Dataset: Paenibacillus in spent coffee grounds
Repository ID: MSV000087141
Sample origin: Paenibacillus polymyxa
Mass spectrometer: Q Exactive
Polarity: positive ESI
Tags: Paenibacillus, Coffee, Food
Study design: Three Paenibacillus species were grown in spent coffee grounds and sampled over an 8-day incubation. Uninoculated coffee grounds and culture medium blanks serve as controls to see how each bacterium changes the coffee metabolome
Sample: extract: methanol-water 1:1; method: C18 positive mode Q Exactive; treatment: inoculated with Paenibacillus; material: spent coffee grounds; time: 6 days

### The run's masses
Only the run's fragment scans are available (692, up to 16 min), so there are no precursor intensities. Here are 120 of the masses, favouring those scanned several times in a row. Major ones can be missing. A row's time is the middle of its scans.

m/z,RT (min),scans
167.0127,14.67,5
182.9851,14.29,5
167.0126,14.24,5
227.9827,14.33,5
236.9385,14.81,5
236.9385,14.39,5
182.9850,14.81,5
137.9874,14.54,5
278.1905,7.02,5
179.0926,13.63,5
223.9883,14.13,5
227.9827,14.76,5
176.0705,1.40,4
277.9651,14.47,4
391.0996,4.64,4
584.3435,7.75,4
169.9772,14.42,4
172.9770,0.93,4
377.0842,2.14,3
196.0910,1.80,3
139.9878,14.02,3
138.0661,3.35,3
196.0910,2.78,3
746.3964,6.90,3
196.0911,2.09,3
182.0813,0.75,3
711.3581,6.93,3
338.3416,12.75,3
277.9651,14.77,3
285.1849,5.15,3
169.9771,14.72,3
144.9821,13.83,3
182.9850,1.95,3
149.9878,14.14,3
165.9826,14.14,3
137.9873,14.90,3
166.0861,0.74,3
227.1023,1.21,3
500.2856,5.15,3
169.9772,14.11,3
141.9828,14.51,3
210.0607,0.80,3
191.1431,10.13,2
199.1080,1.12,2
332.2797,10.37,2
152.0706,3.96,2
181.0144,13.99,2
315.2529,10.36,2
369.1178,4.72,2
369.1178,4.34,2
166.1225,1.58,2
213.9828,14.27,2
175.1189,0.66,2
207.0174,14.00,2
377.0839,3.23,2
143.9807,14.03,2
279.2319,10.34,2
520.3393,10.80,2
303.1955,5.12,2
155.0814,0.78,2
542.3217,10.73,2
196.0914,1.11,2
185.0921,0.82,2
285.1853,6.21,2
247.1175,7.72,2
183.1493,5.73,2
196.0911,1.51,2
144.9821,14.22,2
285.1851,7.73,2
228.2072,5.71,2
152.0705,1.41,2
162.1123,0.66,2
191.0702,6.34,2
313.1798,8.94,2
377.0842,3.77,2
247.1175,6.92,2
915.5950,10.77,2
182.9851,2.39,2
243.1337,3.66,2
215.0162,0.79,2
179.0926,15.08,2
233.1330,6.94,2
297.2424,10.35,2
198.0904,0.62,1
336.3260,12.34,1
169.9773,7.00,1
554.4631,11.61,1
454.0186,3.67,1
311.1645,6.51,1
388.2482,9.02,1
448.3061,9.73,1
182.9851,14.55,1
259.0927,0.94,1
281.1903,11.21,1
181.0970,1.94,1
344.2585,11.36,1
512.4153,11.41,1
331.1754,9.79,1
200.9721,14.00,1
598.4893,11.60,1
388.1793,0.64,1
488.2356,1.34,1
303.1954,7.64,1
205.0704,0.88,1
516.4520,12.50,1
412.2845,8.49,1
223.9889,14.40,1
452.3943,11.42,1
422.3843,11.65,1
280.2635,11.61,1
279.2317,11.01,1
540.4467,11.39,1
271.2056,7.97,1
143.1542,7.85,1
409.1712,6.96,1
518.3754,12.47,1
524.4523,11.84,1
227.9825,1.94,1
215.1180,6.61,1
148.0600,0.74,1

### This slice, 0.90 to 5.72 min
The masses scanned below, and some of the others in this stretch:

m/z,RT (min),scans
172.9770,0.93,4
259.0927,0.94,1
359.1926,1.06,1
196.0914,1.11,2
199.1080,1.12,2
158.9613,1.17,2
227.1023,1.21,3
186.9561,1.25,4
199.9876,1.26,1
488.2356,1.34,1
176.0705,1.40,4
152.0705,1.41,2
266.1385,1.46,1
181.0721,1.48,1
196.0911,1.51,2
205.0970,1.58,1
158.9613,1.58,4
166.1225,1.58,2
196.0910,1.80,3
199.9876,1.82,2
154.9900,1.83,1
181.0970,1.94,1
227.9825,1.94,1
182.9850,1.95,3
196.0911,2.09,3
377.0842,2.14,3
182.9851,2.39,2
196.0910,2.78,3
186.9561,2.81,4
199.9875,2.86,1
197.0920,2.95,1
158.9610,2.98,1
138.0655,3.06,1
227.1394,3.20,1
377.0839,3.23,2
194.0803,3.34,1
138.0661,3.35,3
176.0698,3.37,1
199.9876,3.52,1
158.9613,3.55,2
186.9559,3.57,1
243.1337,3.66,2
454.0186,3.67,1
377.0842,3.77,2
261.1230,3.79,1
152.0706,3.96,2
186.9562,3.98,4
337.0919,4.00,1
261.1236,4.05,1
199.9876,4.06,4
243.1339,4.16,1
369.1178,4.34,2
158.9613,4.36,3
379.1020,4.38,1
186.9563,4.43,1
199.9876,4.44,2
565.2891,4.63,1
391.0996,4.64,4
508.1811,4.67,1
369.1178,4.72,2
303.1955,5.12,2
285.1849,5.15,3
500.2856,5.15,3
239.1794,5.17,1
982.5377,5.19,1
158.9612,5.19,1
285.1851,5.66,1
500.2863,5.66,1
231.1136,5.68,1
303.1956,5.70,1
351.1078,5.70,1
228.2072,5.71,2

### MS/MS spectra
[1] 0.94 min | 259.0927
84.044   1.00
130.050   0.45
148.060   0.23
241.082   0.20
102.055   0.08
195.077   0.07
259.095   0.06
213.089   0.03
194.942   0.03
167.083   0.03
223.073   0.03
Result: [M+H-H2O]+ of C10H16N2O7; a weak lead is Glu-glu, NC(CCC(=O)O)C(=O)NC(CCC(=O)O)C(=O)O or something close to it.
Annotated peaks: 84.044 C4H6NO+; 102.055 C4H8NO2+; 130.050 C5H8NO3+; 148.060 C5H10NO4+; 195.077 C9H11N2O3+ (CH2O2 + H2O lost); 241.082 C10H13N2O5+ (H2O lost); 259.095 C10H15N2O6+ precursor

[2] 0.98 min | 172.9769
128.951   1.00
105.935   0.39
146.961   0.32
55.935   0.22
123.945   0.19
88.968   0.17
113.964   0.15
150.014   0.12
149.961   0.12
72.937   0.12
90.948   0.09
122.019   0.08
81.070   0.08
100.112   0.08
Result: Likely inorganic or metal-containing ion.

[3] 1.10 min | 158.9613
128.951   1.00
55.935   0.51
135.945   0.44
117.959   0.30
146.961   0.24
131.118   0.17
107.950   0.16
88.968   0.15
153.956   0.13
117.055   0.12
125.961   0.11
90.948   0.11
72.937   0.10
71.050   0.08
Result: Likely salt cluster ion.

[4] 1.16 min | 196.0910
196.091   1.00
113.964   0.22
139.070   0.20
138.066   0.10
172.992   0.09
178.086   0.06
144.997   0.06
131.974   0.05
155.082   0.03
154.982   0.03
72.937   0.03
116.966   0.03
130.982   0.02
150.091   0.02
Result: Reads as chromium adduct ion (CrC9H20O+).

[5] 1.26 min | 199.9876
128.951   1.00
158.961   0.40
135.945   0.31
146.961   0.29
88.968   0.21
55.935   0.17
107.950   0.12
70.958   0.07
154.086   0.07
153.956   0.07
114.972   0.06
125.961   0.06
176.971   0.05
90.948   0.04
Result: Likely inorganic or metal-containing ion.

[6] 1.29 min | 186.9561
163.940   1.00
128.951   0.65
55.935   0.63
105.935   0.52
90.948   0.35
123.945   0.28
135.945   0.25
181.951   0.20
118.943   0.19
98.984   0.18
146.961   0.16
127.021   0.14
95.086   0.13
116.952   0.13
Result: Likely inorganic or metal-containing ion.

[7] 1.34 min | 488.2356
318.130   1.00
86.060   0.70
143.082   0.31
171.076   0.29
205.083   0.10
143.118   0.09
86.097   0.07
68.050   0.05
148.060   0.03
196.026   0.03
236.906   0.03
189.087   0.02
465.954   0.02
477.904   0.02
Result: [M+H]+ of C20H33N5O9; a weak lead is CC(C)CC(NC(=O)CN)C(=O)N1CC(O)CC1C(=O)NCC(=O)NC(CCC(=O)O)C(=O)O or something close to it. Likely class: Carboxylic acids and derivatives.
Annotated peaks: 68.050 C4H6N+; 86.060 C4H8NO+; 86.097 C5H12N+; 143.082 C6H11N2O2+; 143.118 C7H15N2O+; 171.076 C7H11N2O3+; 205.083 C7H13N2O5+; 318.130 C12H20N3O7+
Chance of each structure for C20H33N5O9 [M+H]+: CC(C)CC(NC(=O)CN)C(=O)N1CC(O)CC1C(=O)NCC(=O)NC(CCC(=O)O)C(=O)O (0.38); CCC(C)C(NC(=O)CN)C(=O)N1CC(O)CC1C(=O)NCC(=O)NC(CCC(=O)O)C(=O)O (in silico) (0.04); not listed (0.58)

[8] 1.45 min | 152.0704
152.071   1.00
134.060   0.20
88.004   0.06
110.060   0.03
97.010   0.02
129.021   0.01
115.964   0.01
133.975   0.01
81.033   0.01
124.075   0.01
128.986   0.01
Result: Ion C8H10NO2+, likely [M+H]+ of C8H9NO2; structure open.
Annotated peaks: 81.033 C5H5O+ (C3H5NO lost); 110.060 C6H8NO+ (C2H2O lost); 134.060 C8H8NO+ (H2O lost); 152.071 C8H10NO2+ precursor

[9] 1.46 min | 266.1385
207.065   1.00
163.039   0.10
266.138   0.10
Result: Likely Caffeoylcholine, C[N+](C)(C)CCOC(=O)C=Cc1ccc(O)c(O)c1 or a close isomer (C14H20NO4, [M]+).
Annotated peaks: 163.039 C9H7O3+; 207.065 C11H11O4+ (C3H9N lost); 266.138 C14H20NO4+ precursor
Chance of each structure for C14H20NO4 [M]+: Caffeoylcholine, C[N+](C)(C)CCOC(=O)C=Cc1ccc(O)c(O)c1 (0.33); not listed (0.67)

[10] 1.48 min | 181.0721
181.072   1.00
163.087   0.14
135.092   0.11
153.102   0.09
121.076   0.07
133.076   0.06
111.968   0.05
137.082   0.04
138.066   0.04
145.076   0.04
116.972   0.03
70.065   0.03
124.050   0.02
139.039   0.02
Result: Ion C7H9N4O2+, likely [M+H]+ of C7H8N4O2; structure open.

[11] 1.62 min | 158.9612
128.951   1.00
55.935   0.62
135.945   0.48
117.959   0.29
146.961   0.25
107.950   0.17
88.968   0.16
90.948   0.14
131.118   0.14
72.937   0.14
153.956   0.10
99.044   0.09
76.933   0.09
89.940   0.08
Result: Likely inorganic or metal-containing ion.

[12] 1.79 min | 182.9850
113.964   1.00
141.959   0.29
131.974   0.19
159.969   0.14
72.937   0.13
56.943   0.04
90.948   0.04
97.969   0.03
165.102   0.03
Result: Likely inorganic or metal-containing ion.

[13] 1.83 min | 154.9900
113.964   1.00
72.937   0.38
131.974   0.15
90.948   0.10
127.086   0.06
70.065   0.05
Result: Likely inorganic or metal-containing ion.

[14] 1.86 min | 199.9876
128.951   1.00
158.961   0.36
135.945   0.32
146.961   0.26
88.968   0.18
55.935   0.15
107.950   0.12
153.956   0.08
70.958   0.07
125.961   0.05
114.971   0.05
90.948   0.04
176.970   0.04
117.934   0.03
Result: Likely inorganic or metal-containing ion.

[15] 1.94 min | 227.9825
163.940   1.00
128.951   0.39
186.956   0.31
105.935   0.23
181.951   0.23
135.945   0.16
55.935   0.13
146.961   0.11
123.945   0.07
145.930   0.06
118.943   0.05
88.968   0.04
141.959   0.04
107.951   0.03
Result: Likely inorganic or metal-containing ion.

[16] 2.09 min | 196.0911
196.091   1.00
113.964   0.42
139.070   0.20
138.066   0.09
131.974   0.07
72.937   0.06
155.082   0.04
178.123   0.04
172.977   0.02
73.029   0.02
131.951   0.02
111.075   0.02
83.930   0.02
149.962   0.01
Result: Reads as iron adduct ion (FeC10H20+).

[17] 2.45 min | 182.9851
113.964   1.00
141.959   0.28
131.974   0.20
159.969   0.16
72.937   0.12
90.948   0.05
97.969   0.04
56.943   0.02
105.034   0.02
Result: Likely inorganic or metal-containing ion.

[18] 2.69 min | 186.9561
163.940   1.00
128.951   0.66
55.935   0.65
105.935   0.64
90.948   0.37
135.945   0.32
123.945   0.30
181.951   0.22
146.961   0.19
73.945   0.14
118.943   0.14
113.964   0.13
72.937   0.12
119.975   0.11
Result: Likely inorganic or metal-containing ion.

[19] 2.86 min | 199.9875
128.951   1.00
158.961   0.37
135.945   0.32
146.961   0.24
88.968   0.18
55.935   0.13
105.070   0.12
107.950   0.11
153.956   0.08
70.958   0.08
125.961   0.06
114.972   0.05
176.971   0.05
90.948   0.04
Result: Likely inorganic or metal-containing ion.

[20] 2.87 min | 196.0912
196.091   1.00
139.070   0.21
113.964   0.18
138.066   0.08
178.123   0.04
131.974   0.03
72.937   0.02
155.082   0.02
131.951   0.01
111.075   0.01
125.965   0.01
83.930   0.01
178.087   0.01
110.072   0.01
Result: Reads as iron adduct ion (FeC10H20+).

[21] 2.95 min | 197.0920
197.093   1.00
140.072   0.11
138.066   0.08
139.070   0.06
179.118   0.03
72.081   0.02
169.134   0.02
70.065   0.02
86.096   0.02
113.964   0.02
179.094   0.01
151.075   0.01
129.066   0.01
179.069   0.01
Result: Ion formula probably C9H13N2O3+. The call may need more than this one scan.

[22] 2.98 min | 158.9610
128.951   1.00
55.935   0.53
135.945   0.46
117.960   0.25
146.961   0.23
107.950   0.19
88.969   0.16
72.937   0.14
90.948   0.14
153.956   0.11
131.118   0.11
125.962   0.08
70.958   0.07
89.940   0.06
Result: Likely inorganic or metal-containing ion.

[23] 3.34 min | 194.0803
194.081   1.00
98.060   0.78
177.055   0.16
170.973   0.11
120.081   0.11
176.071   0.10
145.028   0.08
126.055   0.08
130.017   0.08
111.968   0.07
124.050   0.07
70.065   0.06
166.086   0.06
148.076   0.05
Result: Tentatively 1-[2-(furan-2-yl)-2-oxoethyl]pyrrolidin-2-one, O=C(CN1CCCC1=O)c1ccco1 (C10H11NO3, [M+H]+).
Annotated peaks: 70.065 C4H8N+; 98.060 C5H8NO+ (C5H4O2 lost); 120.081 C8H10N+ (C2H2O3 lost); 126.055 C6H8NO2+ (C4H4O lost); 145.028 C9H5O2+; 148.076 C9H10NO+ (CH2O2 lost); 166.086 C9H12NO2+ (CO lost); 176.071 C10H10NO2+ (H2O lost); 177.055 C10H9O3+ (NH3 lost); 194.081 C10H12NO3+ precursor
Chance of each structure for C10H11NO3 [M+H]+: 1-[2-(furan-2-yl)-2-oxoethyl]pyrrolidin-2-one, O=C(CN1CCCC1=O)c1ccco1 (0.61); not listed (0.39)

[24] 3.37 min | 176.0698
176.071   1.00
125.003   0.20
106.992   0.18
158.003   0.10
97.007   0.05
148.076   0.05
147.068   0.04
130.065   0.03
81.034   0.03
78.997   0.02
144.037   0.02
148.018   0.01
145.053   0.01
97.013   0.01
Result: Ion formula probably C10H10NO2+. The call may need more than this one scan.

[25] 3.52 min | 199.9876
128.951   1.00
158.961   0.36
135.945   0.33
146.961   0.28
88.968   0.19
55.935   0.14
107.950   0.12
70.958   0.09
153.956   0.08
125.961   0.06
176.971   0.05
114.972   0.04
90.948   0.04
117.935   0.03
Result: Likely inorganic or metal-containing ion.

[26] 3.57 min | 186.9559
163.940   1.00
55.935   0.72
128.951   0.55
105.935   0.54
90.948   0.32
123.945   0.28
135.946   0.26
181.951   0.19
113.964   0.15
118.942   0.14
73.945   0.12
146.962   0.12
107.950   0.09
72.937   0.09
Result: Likely inorganic or metal-containing ion.

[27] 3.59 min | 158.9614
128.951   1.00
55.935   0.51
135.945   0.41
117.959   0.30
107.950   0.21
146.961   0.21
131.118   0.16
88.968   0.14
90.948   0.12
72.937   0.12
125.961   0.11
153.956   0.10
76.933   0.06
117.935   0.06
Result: Likely salt cluster ion.

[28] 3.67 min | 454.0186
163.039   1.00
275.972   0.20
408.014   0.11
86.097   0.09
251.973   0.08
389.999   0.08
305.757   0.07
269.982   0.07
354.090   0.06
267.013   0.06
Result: Neutral losses: CH2O2 to 408.014. Ranked ion formulas (unconfirmed): C16H12N3O11S+ 0.83. If C16H12N3O11S+: peaks explained: 408.014 C15H10N3O9S+, 251.973 C4H2N3O10+, 163.039 C9H7O3+.

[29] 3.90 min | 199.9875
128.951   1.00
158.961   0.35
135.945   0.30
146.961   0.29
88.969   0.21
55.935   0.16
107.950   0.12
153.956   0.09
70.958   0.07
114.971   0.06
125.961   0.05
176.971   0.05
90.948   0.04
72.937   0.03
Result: Likely inorganic or metal-containing ion.

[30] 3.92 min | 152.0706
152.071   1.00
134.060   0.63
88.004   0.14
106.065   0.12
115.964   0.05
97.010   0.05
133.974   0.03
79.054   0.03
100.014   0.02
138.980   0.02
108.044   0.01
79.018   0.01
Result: Ion C8H10NO2+, likely [M+H]+ of C8H9NO2; structure open.
Annotated peaks: 79.054 C6H7+ (C2H3NO2 lost); 106.065 C7H8N+ (CH2O2 lost); 134.060 C8H8NO+ (H2O lost); 152.071 C8H10NO2+ precursor

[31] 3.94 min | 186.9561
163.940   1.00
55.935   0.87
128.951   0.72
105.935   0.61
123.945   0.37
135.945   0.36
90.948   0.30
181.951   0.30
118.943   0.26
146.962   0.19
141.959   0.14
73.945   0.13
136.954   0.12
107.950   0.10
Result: Likely inorganic or metal-containing ion.

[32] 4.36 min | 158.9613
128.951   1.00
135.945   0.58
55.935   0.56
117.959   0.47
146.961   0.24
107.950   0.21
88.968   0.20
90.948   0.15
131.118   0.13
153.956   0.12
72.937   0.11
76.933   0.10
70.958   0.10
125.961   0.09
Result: Likely salt cluster ion.

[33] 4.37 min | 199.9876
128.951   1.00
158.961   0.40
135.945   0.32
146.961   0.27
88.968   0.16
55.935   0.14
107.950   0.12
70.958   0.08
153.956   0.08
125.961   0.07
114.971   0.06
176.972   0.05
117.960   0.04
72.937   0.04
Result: Likely inorganic or metal-containing ion.

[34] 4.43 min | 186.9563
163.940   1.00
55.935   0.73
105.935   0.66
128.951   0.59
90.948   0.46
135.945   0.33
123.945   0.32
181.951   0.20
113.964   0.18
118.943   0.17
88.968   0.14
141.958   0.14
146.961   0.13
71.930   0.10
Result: Likely inorganic or metal-containing ion.

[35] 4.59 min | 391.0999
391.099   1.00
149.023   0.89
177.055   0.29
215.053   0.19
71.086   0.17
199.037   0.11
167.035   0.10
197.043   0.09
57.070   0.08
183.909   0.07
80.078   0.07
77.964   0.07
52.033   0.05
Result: Tentatively 3-O-Feruloylquinic acid, COc1cc(C=CC(=O)OC2CC(O)(C(=O)O)CC(O)C2O)ccc1O (C17H20O9, [M+Na]+).
Annotated peaks: 57.070 C4H9+; 71.086 C5H11+; 149.023 C8H5O3+; 167.035 C8H7O4+; 177.055 C10H9O3+; 197.043 C7H10NaO5+; 199.037 C10H8NaO3+; 215.053 C7H12NaO6+; 391.099 C17H20NaO9+ precursor
Chance of each structure for C17H20O9 [M+Na]+: 3-O-Feruloylquinic acid, COc1cc(C=CC(=O)OC2CC(O)(C(=O)O)CC(O)C2O)ccc1O (0.70); 4-Feruloylquinic acid, COc1cc(C=CC(=O)OC2C(O)CC(O)(C(=O)O)CC2O)ccc1O (0.12); COc1ccc(C=CC(=O)OC2C(O)CC(O)(C(=O)O)CC2O)cc1O (0.03); not listed (0.15)

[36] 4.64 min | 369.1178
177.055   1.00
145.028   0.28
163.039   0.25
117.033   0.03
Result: Tentatively 3-O-Feruloylquinic acid, COc1cc(C=CC(=O)OC2CC(O)(C(=O)O)CC(O)C2O)ccc1O (C17H20O9, [M+H]+).
Annotated peaks: 145.028 C9H5O2+; 163.039 C9H7O3+; 177.055 C10H9O3+
Chance of each structure for C17H20O9 [M+H]+: 3-O-Feruloylquinic acid, COc1cc(C=CC(=O)OC2CC(O)(C(=O)O)CC(O)C2O)ccc1O (0.68); COc1ccc(C=CC(=O)OC2CC(O)(C(=O)O)CC(O)C2O)cc1O (0.08); 4-Feruloylquinic acid, COc1cc(C=CC(=O)OC2C(O)CC(O)(C(=O)O)CC2O)ccc1O (0.04); not listed (0.20)

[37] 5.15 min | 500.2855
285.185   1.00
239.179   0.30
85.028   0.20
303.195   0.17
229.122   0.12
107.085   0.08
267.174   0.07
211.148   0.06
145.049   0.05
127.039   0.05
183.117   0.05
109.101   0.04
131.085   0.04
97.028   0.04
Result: Ion C25H42NO9+, likely [M+NH4]+ of C25H38O9; structure open. Some main peaks are unassigned, so the spectrum may be mixed.

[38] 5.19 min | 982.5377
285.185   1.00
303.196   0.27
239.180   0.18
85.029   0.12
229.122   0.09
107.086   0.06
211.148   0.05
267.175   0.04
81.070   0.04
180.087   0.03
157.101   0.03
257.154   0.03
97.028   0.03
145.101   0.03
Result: Comes out with scan 37, and together they fit one molecule, C25H38O9, as [M+NH4]+ there and [2M+NH4]+ here. Going by this scan only: Small ions: 107.086 C8H11+, 85.029 C4H5O2+.

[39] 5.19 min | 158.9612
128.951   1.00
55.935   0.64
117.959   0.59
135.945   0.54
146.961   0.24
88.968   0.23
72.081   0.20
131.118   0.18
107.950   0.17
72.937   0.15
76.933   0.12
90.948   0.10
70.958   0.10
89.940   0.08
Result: Likely inorganic or metal-containing ion.

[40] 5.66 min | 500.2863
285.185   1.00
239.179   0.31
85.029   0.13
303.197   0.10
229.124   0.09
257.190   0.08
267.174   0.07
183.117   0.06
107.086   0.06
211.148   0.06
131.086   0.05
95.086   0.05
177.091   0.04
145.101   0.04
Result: Ion C25H42NO9+, likely [M+NH4]+ of C25H38O9; structure open. Some main peaks are unassigned, so the spectrum may be mixed.

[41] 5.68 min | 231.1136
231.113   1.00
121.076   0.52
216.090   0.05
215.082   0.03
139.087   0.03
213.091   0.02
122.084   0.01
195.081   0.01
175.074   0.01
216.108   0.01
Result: Ion C13H15N2O2+, likely [M+H]+ of C13H14N2O2; structure open.
Annotated peaks: 121.076 C7H9N2+; 139.087 C7H11N2O+ (C6H4O lost); 215.082 C12H11N2O2+ (CH4 lost); 231.113 C13H15N2O2+ precursor

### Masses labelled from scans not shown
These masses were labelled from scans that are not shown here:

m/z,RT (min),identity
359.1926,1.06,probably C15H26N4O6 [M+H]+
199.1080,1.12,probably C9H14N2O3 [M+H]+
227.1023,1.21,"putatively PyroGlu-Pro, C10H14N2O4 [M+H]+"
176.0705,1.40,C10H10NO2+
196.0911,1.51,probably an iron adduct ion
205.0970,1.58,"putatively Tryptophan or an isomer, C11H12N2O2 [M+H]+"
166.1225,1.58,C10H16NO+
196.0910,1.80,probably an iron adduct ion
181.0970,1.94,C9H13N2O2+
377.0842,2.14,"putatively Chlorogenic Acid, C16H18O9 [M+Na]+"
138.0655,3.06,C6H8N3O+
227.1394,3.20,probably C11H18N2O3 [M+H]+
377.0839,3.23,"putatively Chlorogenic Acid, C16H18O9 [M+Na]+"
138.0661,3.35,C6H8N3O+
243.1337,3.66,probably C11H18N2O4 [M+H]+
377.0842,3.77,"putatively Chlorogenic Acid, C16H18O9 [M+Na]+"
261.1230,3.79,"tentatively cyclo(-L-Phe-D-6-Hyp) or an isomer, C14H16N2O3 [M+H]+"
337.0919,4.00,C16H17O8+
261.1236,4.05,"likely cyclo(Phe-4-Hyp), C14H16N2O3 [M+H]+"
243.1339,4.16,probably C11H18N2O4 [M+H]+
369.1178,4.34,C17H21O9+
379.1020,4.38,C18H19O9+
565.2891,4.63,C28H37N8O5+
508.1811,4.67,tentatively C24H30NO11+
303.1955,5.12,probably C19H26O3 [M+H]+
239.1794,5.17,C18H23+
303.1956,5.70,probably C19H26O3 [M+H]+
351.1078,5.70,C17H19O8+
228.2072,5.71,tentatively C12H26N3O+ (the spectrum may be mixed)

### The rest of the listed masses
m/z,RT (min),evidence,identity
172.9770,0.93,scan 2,probably an inorganic or metal-containing ion
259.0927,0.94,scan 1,"tentatively Glu-glu or an isomer, C10H16N2O7 [M+H-H2O]+"
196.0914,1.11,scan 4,probably a chromium adduct ion
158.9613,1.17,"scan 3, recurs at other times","probably a salt cluster ion (perhaps background, or a peak's tail)"
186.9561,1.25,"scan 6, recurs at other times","probably an inorganic or metal-containing ion (perhaps background, or a peak's tail)"
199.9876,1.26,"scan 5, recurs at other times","probably an inorganic or metal-containing ion (perhaps background, or a peak's tail)"
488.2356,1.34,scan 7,"tentatively CC(C)CC(NC(=O)CN)C(=O)N1CC(O)CC1C(=O)NCC(=O)NC(CCC(=O)O)C(=O)O or an isomer, C20H33N5O9 [M+H]+"
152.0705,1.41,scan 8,probably C8H9NO2 [M+H]+
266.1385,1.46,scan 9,"likely Caffeoylcholine or an isomer, C14H20NO4 [M]+"
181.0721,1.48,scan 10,probably C7H8N4O2 [M+H]+
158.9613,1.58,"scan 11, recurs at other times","probably an inorganic or metal-containing ion (perhaps background, or a peak's tail)"
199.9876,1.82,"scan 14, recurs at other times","probably an inorganic or metal-containing ion (perhaps background, or a peak's tail)"
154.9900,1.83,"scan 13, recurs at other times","probably an inorganic or metal-containing ion (perhaps background, or a peak's tail)"
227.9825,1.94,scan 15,probably an inorganic or metal-containing ion
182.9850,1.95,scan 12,probably an inorganic or metal-containing ion
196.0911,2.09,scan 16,probably an iron adduct ion
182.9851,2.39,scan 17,probably an inorganic or metal-containing ion
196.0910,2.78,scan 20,probably an iron adduct ion
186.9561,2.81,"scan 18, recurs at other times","probably an inorganic or metal-containing ion (perhaps background, or a peak's tail)"
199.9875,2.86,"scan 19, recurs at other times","probably an inorganic or metal-containing ion (perhaps background, or a peak's tail)"
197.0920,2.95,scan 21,tentatively C9H13N2O3+
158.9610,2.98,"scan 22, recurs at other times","probably an inorganic or metal-containing ion (perhaps background, or a peak's tail)"
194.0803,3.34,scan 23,"tentatively 1-[2-(furan-2-yl)-2-oxoethyl]pyrrolidin-2-one, C10H11NO3 [M+H]+"
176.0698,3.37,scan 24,tentatively C10H10NO2+
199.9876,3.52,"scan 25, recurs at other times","probably an inorganic or metal-containing ion (perhaps background, or a peak's tail)"
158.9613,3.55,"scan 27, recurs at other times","probably a salt cluster ion (perhaps background, or a peak's tail)"
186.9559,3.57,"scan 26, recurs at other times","probably an inorganic or metal-containing ion (perhaps background, or a peak's tail)"
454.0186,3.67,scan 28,unassigned
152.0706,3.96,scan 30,probably C8H9NO2 [M+H]+
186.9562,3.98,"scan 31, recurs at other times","probably an inorganic or metal-containing ion (perhaps background, or a peak's tail)"
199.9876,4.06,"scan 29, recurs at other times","probably an inorganic or metal-containing ion (perhaps background, or a peak's tail)"
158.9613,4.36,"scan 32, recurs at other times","probably a salt cluster ion (perhaps background, or a peak's tail)"
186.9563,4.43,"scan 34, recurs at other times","probably an inorganic or metal-containing ion (perhaps background, or a peak's tail)"
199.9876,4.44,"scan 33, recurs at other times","probably an inorganic or metal-containing ion (perhaps background, or a peak's tail)"
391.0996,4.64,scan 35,"tentatively 3-O-Feruloylquinic acid, C17H20O9 [M+Na]+"
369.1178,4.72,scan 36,"tentatively 3-O-Feruloylquinic acid, C17H20O9 [M+H]+"
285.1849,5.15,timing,probably [M+H-H2O]+ of the molecule that gives 303.1955 (C19H26O3)
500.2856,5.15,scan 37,probably C25H38O9 [M+NH4]+ (the spectrum may be mixed)
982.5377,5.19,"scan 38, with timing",probably [2M+NH4]+ of the molecule that gives 500.2856 (C25H38O9)
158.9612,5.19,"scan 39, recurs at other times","probably an inorganic or metal-containing ion (perhaps background, or a peak's tail)"
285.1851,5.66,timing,probably [M+H-H2O]+ of the molecule that gives 303.1956 (C19H26O3)
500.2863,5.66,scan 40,probably C25H38O9 [M+NH4]+ (the spectrum may be mixed)
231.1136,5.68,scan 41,probably C13H14N2O2 [M+H]+

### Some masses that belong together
- At 5.12 min, 2 masses probably come from one molecule, C19H26O3: 303.1955 [M+H]+ and 285.1849 [M+H-H2O]+.
- At 5.15 min, 2 masses probably come from one molecule, C25H38O9: 500.2856 [M+NH4]+ and 982.5377 [2M+NH4]+.
- At 5.70 min, 2 masses probably come from one molecule, C19H26O3: 303.1956 [M+H]+ and 285.1851 [M+H-H2O]+.